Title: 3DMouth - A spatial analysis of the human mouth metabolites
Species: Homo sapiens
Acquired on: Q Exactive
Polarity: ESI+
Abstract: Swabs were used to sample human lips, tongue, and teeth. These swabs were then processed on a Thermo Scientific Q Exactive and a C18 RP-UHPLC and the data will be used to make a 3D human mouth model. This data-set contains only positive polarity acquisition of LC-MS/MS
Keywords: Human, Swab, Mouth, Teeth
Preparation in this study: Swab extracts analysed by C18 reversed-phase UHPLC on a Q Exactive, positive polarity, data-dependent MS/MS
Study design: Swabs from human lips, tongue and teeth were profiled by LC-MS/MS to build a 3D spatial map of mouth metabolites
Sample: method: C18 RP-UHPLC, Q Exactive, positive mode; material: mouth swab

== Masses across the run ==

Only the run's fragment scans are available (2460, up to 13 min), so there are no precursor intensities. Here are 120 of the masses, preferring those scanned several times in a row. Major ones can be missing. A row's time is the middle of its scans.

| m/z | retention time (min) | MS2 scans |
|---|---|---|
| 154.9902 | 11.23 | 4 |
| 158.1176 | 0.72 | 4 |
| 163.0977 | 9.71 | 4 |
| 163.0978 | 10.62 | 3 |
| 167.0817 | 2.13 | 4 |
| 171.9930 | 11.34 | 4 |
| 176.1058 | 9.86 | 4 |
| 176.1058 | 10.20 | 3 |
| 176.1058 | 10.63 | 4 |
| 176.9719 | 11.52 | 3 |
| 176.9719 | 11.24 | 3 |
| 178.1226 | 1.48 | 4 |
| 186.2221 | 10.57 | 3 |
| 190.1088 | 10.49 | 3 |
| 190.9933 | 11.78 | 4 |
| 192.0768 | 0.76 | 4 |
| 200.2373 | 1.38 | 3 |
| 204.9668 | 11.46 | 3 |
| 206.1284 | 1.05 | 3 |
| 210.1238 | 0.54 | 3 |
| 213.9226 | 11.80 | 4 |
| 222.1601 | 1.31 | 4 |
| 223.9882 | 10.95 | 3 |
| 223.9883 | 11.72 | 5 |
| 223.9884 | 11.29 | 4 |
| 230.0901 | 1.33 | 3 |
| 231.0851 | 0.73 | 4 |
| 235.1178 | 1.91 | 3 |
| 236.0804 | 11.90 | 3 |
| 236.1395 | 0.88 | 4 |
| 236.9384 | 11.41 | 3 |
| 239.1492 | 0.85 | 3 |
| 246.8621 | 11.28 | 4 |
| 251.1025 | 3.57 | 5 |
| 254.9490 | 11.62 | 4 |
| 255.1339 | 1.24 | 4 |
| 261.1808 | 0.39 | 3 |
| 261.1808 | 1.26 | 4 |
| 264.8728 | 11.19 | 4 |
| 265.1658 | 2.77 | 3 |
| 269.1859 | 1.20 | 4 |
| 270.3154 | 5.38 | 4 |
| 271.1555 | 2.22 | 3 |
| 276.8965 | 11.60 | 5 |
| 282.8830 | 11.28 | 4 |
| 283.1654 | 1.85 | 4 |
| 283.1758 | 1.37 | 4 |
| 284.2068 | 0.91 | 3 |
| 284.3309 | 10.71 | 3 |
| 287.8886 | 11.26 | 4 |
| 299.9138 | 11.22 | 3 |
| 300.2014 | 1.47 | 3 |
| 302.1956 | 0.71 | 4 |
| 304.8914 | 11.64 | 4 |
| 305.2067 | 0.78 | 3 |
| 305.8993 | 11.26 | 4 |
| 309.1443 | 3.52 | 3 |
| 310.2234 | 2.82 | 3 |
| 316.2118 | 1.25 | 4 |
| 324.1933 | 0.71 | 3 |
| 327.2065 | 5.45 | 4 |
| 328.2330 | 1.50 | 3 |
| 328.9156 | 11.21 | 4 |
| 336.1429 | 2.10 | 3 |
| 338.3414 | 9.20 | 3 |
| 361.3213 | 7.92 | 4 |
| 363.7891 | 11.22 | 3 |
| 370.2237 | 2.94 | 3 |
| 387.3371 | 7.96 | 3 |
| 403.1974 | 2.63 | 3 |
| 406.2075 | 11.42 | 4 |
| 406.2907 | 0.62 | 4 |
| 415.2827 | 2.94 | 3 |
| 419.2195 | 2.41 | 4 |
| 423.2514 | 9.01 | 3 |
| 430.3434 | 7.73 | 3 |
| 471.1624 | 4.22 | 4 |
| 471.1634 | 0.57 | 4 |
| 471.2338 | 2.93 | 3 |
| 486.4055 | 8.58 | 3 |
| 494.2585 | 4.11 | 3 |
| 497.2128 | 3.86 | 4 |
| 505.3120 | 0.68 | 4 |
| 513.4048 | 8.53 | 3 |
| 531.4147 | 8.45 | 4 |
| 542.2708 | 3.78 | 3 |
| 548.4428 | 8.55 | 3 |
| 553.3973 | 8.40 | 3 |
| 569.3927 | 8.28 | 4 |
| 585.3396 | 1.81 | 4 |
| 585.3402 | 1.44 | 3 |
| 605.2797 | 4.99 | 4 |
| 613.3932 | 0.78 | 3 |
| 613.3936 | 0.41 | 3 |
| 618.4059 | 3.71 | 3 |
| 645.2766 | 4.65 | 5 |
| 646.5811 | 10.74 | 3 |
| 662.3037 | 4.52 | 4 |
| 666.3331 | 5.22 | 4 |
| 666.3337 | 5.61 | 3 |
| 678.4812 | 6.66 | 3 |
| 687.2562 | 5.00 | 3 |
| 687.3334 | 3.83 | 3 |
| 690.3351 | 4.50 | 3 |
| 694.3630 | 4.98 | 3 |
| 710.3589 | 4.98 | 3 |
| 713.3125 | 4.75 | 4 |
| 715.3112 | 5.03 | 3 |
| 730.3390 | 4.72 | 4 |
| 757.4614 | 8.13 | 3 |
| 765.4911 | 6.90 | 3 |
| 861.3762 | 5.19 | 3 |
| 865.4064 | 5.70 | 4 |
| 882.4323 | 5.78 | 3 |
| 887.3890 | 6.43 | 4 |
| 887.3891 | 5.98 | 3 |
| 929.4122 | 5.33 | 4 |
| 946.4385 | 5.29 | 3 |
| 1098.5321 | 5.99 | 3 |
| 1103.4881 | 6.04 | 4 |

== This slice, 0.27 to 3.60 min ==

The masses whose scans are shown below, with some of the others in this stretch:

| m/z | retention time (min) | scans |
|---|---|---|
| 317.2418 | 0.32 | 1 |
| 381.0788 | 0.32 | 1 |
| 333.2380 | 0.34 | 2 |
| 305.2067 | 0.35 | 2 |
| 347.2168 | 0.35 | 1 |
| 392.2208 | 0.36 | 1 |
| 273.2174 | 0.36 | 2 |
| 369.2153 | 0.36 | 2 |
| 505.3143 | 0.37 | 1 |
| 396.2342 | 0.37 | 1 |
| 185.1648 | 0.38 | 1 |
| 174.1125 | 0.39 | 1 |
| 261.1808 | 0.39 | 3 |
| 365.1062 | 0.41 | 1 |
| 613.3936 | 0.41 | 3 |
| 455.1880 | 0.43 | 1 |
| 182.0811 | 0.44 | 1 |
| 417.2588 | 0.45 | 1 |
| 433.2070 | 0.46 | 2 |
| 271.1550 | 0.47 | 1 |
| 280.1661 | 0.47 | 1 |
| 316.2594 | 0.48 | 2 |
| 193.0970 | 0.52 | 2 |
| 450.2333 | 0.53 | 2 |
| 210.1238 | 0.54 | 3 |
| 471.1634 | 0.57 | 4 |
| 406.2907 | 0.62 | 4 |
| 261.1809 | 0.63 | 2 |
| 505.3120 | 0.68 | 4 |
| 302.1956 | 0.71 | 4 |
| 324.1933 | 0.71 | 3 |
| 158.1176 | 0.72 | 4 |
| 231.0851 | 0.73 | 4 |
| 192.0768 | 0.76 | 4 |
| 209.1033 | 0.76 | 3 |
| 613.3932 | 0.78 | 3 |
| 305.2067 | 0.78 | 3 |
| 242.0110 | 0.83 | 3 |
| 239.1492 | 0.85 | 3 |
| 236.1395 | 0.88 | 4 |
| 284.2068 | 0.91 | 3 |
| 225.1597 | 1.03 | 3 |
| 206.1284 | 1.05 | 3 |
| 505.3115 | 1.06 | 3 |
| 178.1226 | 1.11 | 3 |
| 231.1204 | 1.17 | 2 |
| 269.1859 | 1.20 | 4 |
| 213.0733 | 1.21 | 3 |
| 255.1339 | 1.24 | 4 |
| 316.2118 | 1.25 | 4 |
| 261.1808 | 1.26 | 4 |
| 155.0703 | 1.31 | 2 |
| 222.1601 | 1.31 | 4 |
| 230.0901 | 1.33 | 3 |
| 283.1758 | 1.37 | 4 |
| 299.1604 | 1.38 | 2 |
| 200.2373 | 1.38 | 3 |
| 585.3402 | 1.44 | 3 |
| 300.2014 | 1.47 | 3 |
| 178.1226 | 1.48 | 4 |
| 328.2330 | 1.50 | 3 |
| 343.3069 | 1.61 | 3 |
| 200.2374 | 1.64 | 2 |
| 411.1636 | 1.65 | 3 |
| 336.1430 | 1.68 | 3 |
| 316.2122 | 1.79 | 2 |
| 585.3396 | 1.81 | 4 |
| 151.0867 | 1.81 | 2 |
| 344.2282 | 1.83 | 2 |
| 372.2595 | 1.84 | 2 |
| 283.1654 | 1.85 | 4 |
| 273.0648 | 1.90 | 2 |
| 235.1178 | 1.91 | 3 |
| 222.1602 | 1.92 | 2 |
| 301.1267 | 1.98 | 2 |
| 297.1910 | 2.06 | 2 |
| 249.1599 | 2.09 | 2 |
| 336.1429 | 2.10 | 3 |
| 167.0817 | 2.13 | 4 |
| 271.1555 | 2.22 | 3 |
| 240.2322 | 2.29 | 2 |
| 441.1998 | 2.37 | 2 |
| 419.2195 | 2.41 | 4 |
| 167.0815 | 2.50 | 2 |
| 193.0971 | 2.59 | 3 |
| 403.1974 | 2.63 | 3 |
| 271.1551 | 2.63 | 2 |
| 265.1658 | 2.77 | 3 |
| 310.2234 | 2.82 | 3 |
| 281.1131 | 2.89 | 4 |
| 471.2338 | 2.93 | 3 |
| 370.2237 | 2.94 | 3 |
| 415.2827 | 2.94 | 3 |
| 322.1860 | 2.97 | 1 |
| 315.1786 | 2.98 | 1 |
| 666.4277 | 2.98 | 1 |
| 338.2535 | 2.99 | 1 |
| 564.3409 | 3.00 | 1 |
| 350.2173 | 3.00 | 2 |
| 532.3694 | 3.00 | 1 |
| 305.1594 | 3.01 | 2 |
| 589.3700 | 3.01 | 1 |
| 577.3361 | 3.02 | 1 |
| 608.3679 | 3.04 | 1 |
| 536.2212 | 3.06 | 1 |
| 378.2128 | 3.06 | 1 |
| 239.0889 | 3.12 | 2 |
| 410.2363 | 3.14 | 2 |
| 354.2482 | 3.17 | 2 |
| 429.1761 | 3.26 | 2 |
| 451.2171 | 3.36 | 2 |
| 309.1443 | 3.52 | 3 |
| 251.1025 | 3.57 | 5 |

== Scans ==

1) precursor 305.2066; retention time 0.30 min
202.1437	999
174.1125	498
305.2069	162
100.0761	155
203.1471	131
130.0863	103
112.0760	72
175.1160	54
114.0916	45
Candidate ion formulas, none certain: C14H29N2O5+, score 0.50. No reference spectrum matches.

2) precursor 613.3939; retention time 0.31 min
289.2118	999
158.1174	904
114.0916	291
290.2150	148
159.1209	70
No confident formula. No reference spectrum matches.

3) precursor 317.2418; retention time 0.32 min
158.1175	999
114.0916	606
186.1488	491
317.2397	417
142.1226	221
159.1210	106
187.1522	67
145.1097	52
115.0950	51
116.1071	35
Candidate ion formulas, none certain: C16H33N2O4+, score 0.23. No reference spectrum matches.

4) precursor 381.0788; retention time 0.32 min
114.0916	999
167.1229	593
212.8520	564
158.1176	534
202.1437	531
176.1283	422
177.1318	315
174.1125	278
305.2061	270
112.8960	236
Likely inorganic or metal-containing ion. A better scan would help confirm this.

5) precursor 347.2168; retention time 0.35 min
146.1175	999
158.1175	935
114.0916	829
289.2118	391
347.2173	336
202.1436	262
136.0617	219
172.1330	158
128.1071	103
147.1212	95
Candidate ion formulas, none certain: C16H31N2O6+, score 0.10. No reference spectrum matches.

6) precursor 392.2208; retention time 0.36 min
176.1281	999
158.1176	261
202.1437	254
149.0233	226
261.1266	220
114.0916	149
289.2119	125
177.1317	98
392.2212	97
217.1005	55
Candidate ion formulas, none certain: C17H34N3O5S+, score 0.12. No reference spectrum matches.

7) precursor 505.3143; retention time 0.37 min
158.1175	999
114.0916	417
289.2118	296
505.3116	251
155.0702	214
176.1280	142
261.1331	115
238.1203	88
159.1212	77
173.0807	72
Ion formula probably C24H45N2O9+.
Assigned peaks:
- m/z 114.0916 C6H12NO+
- m/z 158.1175 C8H16NO2+
- m/z 176.1280 C8H18NO3+
- m/z 261.1331 C12H21O6+
- m/z 289.2118 C14H29N2O4+
- m/z 505.3116 C24H45N2O9+ (precursor)

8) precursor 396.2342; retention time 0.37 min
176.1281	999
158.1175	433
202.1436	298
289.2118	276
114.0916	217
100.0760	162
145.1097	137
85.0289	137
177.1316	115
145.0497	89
Ion formula probably C16H34N3O8+. This ion alone may not settle the call.
Assigned peaks:
- m/z 85.0289 C4H5O2+
- m/z 100.0760 C5H10NO+
- m/z 114.0916 C6H12NO+
- m/z 145.0497 C6H9O4+
- m/z 158.1175 C8H16NO2+
- m/z 176.1281 C8H18NO3+
- m/z 202.1436 C10H20NO3+
- m/z 289.2118 C14H29N2O4+

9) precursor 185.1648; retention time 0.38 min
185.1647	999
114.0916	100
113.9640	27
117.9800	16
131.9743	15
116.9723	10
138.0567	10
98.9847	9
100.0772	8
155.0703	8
Ion formula probably C10H21N2O+.
Assigned peaks:
- m/z 100.0772 C5H10NO+
- m/z 114.0916 C6H12NO+
- m/z 185.1647 C10H21N2O+ (precursor)

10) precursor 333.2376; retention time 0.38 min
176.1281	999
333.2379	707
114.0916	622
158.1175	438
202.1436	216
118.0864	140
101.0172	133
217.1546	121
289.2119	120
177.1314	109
Fragments with one fitting formula: 118.0864 C5H12NO2+. Candidate ion formulas, none certain: C16H33N2O5+, score 0.21. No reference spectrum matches.

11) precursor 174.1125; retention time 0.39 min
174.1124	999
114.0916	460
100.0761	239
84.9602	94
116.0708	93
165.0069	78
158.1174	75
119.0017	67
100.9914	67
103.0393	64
Ion C8H16NO3+, likely [M+H]+ of C8H15NO3; structure open.
Assigned peaks:
- m/z 100.0761 C5H10NO+
- m/z 103.0393 C4H7O3+
- m/z 114.0916 C6H12NO+
- m/z 116.0708 C5H10NO2+
- m/z 174.1124 C8H16NO3+ (precursor)

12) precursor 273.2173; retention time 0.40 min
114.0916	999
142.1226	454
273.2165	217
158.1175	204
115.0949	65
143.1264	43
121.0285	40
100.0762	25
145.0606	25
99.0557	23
Candidate ion formulas, none certain: C14H29N2O3+, score 0.31. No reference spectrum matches.

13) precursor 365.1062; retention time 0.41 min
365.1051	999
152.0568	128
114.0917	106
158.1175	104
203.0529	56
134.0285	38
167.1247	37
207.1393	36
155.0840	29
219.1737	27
Composition C12H22NaO11+; not identified further. A better scan would help confirm this.

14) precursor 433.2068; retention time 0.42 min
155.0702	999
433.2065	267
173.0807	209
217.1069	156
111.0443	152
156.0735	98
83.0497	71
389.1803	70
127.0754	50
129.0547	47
Tentatively 1,4,7,14,17,20-hexaoxacyclohexacosane-8,13,21,26-tetrone, O=C1CCCCC(=O)OCCOCCOC(=O)CCCCC(=O)OCCOCCO1 (C20H32O10, [M+H]+).
Chance of each structure for C20H32O10 [M+H]+:
- 1,4,7,14,17,20-hexaoxacyclohexacosane-8,13,21,26-tetrone, O=C1CCCCC(=O)OCCOCCOC(=O)CCCCC(=O)OCCOCCO1 0.67
- none of these 0.33
Assigned peaks:
- m/z 83.0497 C5H7O+
- m/z 111.0443 C6H7O2+
- m/z 127.0754 C7H11O2+
- m/z 129.0547 C6H9O3+
- m/z 217.1069 C10H17O5+
- m/z 389.1803 C18H29O9+
- m/z 433.2065 C20H33O10+ (precursor)

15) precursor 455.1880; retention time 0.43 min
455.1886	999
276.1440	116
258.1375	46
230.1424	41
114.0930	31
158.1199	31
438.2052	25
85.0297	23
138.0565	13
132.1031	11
Ion formula probably C20H32NaO10+. This ion alone may not settle the call.

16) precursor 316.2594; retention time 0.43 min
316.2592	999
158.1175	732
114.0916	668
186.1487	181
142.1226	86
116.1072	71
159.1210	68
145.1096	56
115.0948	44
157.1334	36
Candidate ion formulas, none certain: C16H34N3O3+, score 0.48. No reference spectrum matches.

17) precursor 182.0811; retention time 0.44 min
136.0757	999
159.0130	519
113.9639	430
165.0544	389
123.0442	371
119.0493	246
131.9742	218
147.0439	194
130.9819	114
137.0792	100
Tentatively Tyrosine, NC(Cc1ccc(O)cc1)C(=O)O (C9H11NO3, [M+H]+). A better scan would help confirm this.
Chance of each structure for C9H11NO3 [M+H]+:
- Tyrosine, NC(Cc1ccc(O)cc1)C(=O)O 0.52
- o-Tyrosine, NC(Cc1ccccc1O)C(=O)O 0.04
- none of these 0.44
Assigned peaks:
- m/z 119.0493 C8H7O+
- m/z 123.0442 C7H7O2+
- m/z 136.0757 C8H10NO+
- m/z 147.0439 C9H7O2+
- m/z 165.0544 C9H9O3+

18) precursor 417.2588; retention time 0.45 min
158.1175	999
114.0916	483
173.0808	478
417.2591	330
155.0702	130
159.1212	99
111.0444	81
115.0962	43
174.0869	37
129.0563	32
Candidate ion formulas, none certain: C20H37N2O7+, score 0.15. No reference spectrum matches.

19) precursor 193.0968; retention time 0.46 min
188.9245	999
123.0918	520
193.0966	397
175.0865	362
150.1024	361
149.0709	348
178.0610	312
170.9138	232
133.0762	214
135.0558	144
Ion C10H13N2O2+, likely [M+H]+ of C10H12N2O2; structure open.

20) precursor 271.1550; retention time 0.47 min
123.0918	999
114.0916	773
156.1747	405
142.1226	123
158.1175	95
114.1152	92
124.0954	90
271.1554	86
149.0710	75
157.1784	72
Ion formula probably C15H19N4O+.
Chance of each structure for C15H18N4O [M+H]+:
- 1,3-bis(5-amino-2-methylphenyl)urea, Cc1ccc(N)cc1NC(=O)Nc1cc(N)ccc1C 0.45
- 1,3-bis(3-amino-4-methylphenyl)urea, Cc1ccc(NC(=O)Nc2ccc(C)c(N)c2)cc1N 0.05
- 1,3-bis(3-amino-2-methylphenyl)urea, Cc1c(N)cccc1NC(=O)Nc1cccc(N)c1C 0.03
- none of these 0.47
Assigned peaks:
- m/z 114.0916 C6H12NO+
- m/z 123.0918 C7H11N2+
- m/z 149.0710 C8H9N2O+
- m/z 271.1554 C15H19N4O+ (precursor)

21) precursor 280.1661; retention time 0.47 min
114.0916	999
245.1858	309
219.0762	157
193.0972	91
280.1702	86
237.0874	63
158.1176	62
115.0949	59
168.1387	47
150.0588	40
Ion C14H22N3O3+, likely [M+H]+ of C14H21N3O3; structure open.
Assigned peaks:
- m/z 114.0916 C6H12NO+
- m/z 158.1176 C8H16NO2+
- m/z 168.1387 C10H18NO+
- m/z 193.0972 C10H13N2O2+

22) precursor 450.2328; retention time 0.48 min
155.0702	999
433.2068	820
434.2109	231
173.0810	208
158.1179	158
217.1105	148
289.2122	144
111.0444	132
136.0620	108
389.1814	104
Likely 1,4,7,14,17,20-hexaoxacyclohexacosane-8,13,21,26-tetrone, O=C1CCCCC(=O)OCCOCCOC(=O)CCCCC(=O)OCCOCCO1 (C20H32O10, [M+NH4]+). Class: Carboxylic acids and derivatives.
Chance of each structure for C20H32O10 [M+NH4]+:
- 1,4,7,14,17,20-hexaoxacyclohexacosane-8,13,21,26-tetrone, O=C1CCCCC(=O)OCCOCCOC(=O)CCCCC(=O)OCCOCCO1 0.72
- none of these 0.28
Assigned peaks:
- m/z 111.0444 C6H7O2+
- m/z 158.1179 C8H16NO2+
- m/z 389.1814 C18H29O9+
- m/z 433.2068 C20H33O10+

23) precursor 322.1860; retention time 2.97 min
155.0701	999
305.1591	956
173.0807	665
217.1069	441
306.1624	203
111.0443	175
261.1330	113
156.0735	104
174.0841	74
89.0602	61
Tentatively 1,4,7,10,13-pentaoxacyclononadecane-14,19-dione, O=C1CCCCC(=O)OCCOCCOCCOCCO1 (C14H24O7, [M+NH4]+).
Chance of each structure for C14H24O7 [M+NH4]+:
- 1,4,7,10,13-pentaoxacyclononadecane-14,19-dione, O=C1CCCCC(=O)OCCOCCOCCOCCO1 0.52
- none of these 0.48
Assigned peaks:
- m/z 89.0602 C4H9O2+
- m/z 111.0443 C6H7O2+
- m/z 217.1069 C10H17O5+
- m/z 261.1330 C12H21O6+
- m/z 305.1591 C14H25O7+

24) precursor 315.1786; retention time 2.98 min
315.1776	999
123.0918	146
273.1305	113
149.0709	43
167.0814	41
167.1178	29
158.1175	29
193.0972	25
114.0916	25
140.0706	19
Composition C14H28NaO6+; not identified further. This ion alone may not settle the call.

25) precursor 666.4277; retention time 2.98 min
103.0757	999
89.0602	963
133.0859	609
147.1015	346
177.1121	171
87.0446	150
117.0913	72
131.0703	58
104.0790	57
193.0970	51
Likely COCCOCCOCCOCCOCCOCCOCCOCCOCCOCCOCCOCCOCCOCCO (C29H60O15, [M+NH4]+). Class: Organooxygen compounds.
Chance of each structure for C29H60O15 [M+NH4]+:
- COCCOCCOCCOCCOCCOCCOCCOCCOCCOCCOCCOCCOCCOCCO 0.72
- none of these 0.28
Assigned peaks:
- m/z 87.0446 C4H7O2+
- m/z 89.0602 C4H9O2+
- m/z 103.0757 C5H11O2+
- m/z 117.0913 C6H13O2+
- m/z 131.0703 C6H11O3+
- m/z 133.0859 C6H13O3+
- m/z 147.1015 C7H15O3+
- m/z 177.1121 C8H17O4+

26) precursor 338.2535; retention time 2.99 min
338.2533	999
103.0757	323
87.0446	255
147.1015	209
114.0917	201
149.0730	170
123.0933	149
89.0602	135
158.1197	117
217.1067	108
Ion formula probably C16H36NO6+. A better scan would help confirm this.
Assigned peaks:
- m/z 87.0446 C4H7O2+
- m/z 89.0602 C4H9O2+
- m/z 103.0757 C5H11O2+
- m/z 147.1015 C7H15O3+
- m/z 338.2533 C16H36NO6+ (precursor)

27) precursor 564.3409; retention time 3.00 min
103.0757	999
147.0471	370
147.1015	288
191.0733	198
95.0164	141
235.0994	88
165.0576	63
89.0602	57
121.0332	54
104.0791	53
Ion formula probably C24H54NO11S+.
Assigned peaks:
- m/z 89.0602 C4H9O2+
- m/z 95.0164 C2H7O2S+
- m/z 103.0757 C5H11O2+
- m/z 121.0332 C4H9O2S+
- m/z 147.0471 C6H11O2S+
- m/z 147.1015 C7H15O3+
- m/z 165.0576 C6H13O3S+
- m/z 191.0733 C8H15O3S+

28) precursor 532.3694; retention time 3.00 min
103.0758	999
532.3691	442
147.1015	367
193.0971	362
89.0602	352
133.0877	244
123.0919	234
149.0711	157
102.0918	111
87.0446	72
Ion formula probably C24H54NO11+.
Chance of each structure for C24H50O11 [M+NH4]+:
- COCCOCCOCCOCCOCCOCCOCCOCCOCCOCCOC(C)C 0.38
- none of these 0.62
Assigned peaks:
- m/z 87.0446 C4H7O2+
- m/z 89.0602 C4H9O2+
- m/z 103.0758 C5H11O2+
- m/z 133.0877 C6H13O3+
- m/z 147.1015 C7H15O3+
- m/z 532.3691 C24H54NO11+ (precursor)

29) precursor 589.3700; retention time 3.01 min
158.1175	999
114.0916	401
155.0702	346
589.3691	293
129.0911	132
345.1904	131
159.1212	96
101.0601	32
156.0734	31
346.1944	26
Ion formula probably C26H54NO13+. What was isolated is the M+1 isotope of that ion.

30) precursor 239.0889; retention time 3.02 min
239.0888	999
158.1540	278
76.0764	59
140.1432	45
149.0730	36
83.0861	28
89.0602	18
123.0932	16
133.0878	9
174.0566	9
Composition C10H16NaO5+; not identified further. This ion alone may not settle the call.

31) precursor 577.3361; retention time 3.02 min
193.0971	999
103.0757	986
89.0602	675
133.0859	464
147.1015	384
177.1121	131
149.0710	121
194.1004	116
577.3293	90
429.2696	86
Fragments with one fitting formula: 89.0602 C4H9O2+. Possible markers: 89.0602 (polyethylene glycol unit). No confident formula. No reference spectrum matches.

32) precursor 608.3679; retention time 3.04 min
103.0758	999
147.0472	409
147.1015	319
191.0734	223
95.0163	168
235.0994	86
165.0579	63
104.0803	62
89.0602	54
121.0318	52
Ion formula probably C26H58NO12S+.
Assigned peaks:
- m/z 89.0602 C4H9O2+
- m/z 95.0163 C2H7O2S+
- m/z 103.0758 C5H11O2+
- m/z 121.0318 C4H9O2S+
- m/z 147.0472 C6H11O2S+
- m/z 147.1015 C7H15O3+
- m/z 165.0579 C6H13O3S+
- m/z 191.0734 C8H15O3S+

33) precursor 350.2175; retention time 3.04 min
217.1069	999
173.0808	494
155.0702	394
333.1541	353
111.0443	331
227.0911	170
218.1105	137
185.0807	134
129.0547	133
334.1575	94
Candidate ion formulas, none certain: C16H32NO7+, score 0.25. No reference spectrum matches.

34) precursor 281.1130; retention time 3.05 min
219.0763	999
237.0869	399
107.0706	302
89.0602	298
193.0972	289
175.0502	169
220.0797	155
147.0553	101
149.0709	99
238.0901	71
Composition C13H17N2O5+; not identified further. A better scan would help confirm this.
Chance of each structure:
- Cc1ccc(NC(=O)OCCO)cc1NC(=O)OCCO as [M+H-H2O]+ 0.27
- C=COC(=O)Nc1cc(NC(=O)OCCO)ccc1C as [M+H]+ (in silico) 0.03
- none of these 0.70
Assigned peaks:
- m/z 89.0602 C4H9O2+
- m/z 107.0706 C4H11O3+
- m/z 147.0553 C8H7N2O+
- m/z 149.0709 C8H9N2O+
- m/z 175.0502 C9H7N2O2+
- m/z 193.0972 C10H13N2O2+
- m/z 219.0763 C11H11N2O3+
- m/z 237.0869 C11H13N2O4+

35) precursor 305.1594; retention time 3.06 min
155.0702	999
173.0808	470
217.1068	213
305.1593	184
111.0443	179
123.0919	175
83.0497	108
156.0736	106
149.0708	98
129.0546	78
Appears at about the same time as scan 23, and together they fit one molecule, C14H24O7, as [M+NH4]+ there and [M+H]+ here. The ion is then C14H25O7+.
Chance of each structure:
- 1,4,7,10,13-pentaoxacyclononadecane-14,19-dione, O=C1CCCCC(=O)OCCOCCOCCOCCO1 as [M+H]+ 0.37
- bis[2-(2-hydroxyethoxy)ethyl] hexanedioate, O=C(CCCCC(=O)OCCOCCO)OCCOCCO as [M+H-H2O]+ 0.08
- none of these 0.55
Assigned peaks:
- m/z 83.0497 C5H7O+
- m/z 111.0443 C6H7O2+
- m/z 129.0546 C6H9O3+
- m/z 217.1068 C10H17O5+
- m/z 305.1593 C14H25O7+ (precursor)

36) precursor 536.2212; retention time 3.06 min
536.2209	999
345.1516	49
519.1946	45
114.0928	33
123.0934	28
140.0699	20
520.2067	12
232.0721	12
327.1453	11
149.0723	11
Ion C23H35N3NaO10+, likely [M+Na]+ of C23H35N3O10; structure open. This ion alone may not settle the call.
Assigned peaks:
- m/z 114.0928 C6H12NO+
- m/z 123.0934 C7H11N2+
- m/z 149.0723 C8H9N2O+
- m/z 519.1946 C23H32N2NaO10+
- m/z 536.2209 C23H35N3NaO10+ (precursor)

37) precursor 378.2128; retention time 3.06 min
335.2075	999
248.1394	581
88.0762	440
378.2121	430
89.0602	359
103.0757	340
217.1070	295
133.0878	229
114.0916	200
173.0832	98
Ion formula probably C17H32NO8+. A better scan would help confirm this.
Assigned peaks:
- m/z 88.0762 C4H10NO+
- m/z 89.0602 C4H9O2+
- m/z 103.0757 C5H11O2+
- m/z 114.0916 C6H12NO+
- m/z 133.0878 C6H13O3+
- m/z 217.1070 C10H17O5+
- m/z 335.2075 C16H31O7+
- m/z 378.2121 C17H32NO8+ (precursor)

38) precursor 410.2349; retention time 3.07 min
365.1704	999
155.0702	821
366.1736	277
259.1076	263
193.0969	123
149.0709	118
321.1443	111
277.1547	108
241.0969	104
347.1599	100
Ion formula probably C18H36NO9+. A better scan would help confirm this.

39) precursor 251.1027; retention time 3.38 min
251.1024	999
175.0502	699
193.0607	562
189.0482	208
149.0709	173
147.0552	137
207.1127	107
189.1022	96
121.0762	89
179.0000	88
Ion C12H15N2O4+, likely [M+H]+ of C12H14N2O4; structure open.
Assigned peaks:
- m/z 121.0762 C7H9N2+
- m/z 147.0552 C8H7N2O+
- m/z 149.0709 C8H9N2O+
- m/z 175.0502 C9H7N2O2+
- m/z 189.1022 C11H13N2O+
- m/z 193.0607 C9H9N2O3+
- m/z 207.1127 C11H15N2O2+
- m/z 251.1024 C12H15N2O4+ (precursor)

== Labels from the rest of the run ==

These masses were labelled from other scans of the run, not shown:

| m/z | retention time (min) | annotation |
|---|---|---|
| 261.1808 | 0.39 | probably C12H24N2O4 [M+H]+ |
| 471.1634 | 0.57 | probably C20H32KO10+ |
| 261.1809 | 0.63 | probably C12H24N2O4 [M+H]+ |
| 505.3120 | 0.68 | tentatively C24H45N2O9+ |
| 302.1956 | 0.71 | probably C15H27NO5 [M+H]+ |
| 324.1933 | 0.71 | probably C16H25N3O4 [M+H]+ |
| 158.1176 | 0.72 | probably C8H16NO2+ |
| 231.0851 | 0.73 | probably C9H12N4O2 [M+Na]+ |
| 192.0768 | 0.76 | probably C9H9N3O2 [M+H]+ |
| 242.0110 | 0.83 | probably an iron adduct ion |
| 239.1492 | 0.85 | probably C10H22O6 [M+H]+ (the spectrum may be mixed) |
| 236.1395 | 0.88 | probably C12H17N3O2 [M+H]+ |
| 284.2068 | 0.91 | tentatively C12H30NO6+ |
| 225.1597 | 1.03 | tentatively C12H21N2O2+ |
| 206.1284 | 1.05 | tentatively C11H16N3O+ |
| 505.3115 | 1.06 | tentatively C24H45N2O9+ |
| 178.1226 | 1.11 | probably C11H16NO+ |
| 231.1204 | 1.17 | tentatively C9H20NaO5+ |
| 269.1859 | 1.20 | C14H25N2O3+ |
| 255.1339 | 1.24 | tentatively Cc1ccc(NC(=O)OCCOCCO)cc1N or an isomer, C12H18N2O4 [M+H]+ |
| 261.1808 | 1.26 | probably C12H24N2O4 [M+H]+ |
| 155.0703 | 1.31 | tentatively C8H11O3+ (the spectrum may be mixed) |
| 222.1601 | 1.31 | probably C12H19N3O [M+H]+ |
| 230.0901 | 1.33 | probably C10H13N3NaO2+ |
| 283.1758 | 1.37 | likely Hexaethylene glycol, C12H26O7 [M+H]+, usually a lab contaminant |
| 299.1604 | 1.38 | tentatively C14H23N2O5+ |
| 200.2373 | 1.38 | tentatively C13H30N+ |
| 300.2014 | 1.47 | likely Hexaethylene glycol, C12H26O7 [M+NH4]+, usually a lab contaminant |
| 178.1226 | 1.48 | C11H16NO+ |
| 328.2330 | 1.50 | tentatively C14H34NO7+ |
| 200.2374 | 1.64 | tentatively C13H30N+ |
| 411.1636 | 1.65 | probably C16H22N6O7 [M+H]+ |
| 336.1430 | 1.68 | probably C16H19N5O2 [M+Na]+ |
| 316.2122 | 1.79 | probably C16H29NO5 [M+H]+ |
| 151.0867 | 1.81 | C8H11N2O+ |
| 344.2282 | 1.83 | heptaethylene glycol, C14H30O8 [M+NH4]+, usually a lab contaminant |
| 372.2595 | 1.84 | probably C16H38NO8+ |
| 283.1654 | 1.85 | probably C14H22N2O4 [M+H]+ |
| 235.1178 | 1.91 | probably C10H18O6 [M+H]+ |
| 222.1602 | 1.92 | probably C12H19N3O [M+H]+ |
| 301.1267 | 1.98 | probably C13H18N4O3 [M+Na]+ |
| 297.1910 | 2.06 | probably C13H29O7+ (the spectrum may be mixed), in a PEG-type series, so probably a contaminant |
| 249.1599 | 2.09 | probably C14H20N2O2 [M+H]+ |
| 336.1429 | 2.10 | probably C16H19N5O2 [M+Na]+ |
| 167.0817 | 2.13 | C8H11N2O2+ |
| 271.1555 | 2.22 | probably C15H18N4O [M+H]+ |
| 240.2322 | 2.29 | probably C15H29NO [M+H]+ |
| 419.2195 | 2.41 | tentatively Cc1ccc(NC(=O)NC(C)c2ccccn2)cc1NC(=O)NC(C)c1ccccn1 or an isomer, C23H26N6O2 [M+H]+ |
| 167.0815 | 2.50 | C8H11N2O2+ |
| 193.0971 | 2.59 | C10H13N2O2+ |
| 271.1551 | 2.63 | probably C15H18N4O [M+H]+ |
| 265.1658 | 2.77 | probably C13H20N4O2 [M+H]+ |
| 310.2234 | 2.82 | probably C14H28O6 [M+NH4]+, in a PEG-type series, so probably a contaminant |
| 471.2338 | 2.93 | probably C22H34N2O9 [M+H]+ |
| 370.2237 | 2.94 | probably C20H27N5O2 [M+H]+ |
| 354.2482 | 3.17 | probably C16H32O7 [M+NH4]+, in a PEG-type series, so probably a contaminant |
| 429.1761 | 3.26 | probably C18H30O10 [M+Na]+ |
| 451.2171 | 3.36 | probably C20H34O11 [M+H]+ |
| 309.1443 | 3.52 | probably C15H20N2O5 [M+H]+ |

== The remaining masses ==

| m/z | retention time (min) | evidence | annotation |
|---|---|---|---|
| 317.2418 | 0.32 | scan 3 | unassigned |
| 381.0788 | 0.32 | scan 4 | probably an inorganic or metal-containing ion |
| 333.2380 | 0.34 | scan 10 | unassigned |
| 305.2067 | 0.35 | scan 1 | unassigned |
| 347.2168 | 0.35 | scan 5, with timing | probably [2M+H]+ of the molecule that gives 174.1125 (C8H15NO3) |
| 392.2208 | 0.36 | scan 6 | unassigned |
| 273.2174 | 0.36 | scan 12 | unassigned |
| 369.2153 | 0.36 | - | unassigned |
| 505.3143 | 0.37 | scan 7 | tentatively C24H45N2O9+ |
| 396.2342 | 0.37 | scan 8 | tentatively C16H34N3O8+ |
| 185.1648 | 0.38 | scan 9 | tentatively C10H21N2O+ |
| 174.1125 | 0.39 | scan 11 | probably C8H15NO3 [M+H]+ |
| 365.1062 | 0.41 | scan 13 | probably C12H22NaO11+ |
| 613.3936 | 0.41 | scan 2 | unassigned |
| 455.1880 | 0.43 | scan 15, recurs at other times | tentatively C20H32NaO10+ (perhaps background, or a peak's tail) |
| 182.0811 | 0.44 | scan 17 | tentatively Tyrosine, C9H11NO3 [M+H]+ |
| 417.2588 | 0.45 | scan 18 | unassigned |
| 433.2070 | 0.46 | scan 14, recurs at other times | tentatively 1,4,7,14,17,20-hexaoxacyclohexacosane-8,13,21,26-tetrone, C20H32O10 [M+H]+, usually a lab contaminant (perhaps background, or a peak's tail) |
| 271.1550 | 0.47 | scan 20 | tentatively C15H19N4O+ |
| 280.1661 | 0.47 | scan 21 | probably C14H21N3O3 [M+H]+ |
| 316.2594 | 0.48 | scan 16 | unassigned |
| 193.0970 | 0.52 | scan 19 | probably C10H12N2O2 [M+H]+ |
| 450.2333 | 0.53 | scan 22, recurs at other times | likely 1,4,7,14,17,20-hexaoxacyclohexacosane-8,13,21,26-tetrone, C20H32O10 [M+NH4]+, usually a lab contaminant (perhaps background, or a peak's tail) |
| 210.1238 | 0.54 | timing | probably [M+NH4]+ of the molecule that gives 193.0970 (C10H12N2O2) |
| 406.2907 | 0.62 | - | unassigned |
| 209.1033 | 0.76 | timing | probably [M+NH4]+ of the molecule that gives 192.0768 (C9H9N3O2) |
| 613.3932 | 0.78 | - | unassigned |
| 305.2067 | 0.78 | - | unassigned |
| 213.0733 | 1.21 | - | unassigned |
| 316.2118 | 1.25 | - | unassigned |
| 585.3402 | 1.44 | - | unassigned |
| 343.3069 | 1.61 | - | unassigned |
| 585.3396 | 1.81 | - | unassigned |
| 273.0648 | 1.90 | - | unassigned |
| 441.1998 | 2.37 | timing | probably [M+Na]+ of the molecule that gives 419.2195 (C23H26N6O2) |
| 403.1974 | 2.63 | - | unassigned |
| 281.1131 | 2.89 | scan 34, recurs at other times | probably C13H17N2O5+ (perhaps background, or a peak's tail) |
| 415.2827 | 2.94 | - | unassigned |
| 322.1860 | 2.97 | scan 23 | tentatively 1,4,7,10,13-pentaoxacyclononadecane-14,19-dione, C14H24O7 [M+NH4]+, usually a lab contaminant |
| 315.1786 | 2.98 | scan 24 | probably C14H28NaO6+ |
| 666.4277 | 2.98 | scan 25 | likely COCCOCCOCCOCCOCCOCCOCCOCCOCCOCCOCCOCCOCCOCCO, C29H60O15 [M+NH4]+, usually a lab contaminant |
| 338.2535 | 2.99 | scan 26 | tentatively C16H36NO6+, in a PEG-type series, so probably a contaminant |
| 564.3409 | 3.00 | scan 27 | tentatively C24H54NO11S+, in a PEG-type series, so probably a contaminant |
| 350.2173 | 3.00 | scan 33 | unassigned |
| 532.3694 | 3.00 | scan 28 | tentatively C24H54NO11+ |
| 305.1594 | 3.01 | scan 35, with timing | probably [M+H]+ of the molecule that gives 322.1860 (C14H24O7), usually a lab contaminant |
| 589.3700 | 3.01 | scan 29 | perhaps an isotope peak of C26H54NO13+ |
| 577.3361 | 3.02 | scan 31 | unassigned |
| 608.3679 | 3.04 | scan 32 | tentatively C26H58NO12S+, in a PEG-type series, so probably a contaminant |
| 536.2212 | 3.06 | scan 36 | probably C23H35N3O10 [M+Na]+ |
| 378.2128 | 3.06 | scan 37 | tentatively C17H32NO8+ |
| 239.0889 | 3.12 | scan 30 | probably C10H16NaO5+ |
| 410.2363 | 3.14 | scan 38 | tentatively C18H36NO9+ |
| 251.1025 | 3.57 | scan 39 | probably C12H14N2O4 [M+H]+ |

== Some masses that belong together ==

- At 0.39 min, 2 masses probably come from one molecule, C8H15NO3: 174.1125 [M+H]+ and 347.2168 [2M+H]+.
- At 0.52 min, 2 masses probably come from one molecule, C10H12N2O2: 193.0970 [M+H]+ and 210.1238 [M+NH4]+.
- At 0.76 min, 2 masses probably come from one molecule, C9H9N3O2: 192.0768 [M+H]+ and 209.1033 [M+NH4]+.
- At 2.41 min, 2 masses probably come from one molecule, tentatively Cc1ccc(NC(=O)NC(C)c2ccccn2)cc1NC(=O)NC(C)c1ccccn1 or an isomer (C23H26N6O2): 419.2195 [M+H]+ and 441.1998 [M+Na]+.
- At 2.97 min, 2 masses probably come from one molecule, tentatively 1,4,7,10,13-pentaoxacyclononadecane-14,19-dione (C14H24O7), usually a lab contaminant: 322.1860 [M+NH4]+ and 305.1594 [M+H]+.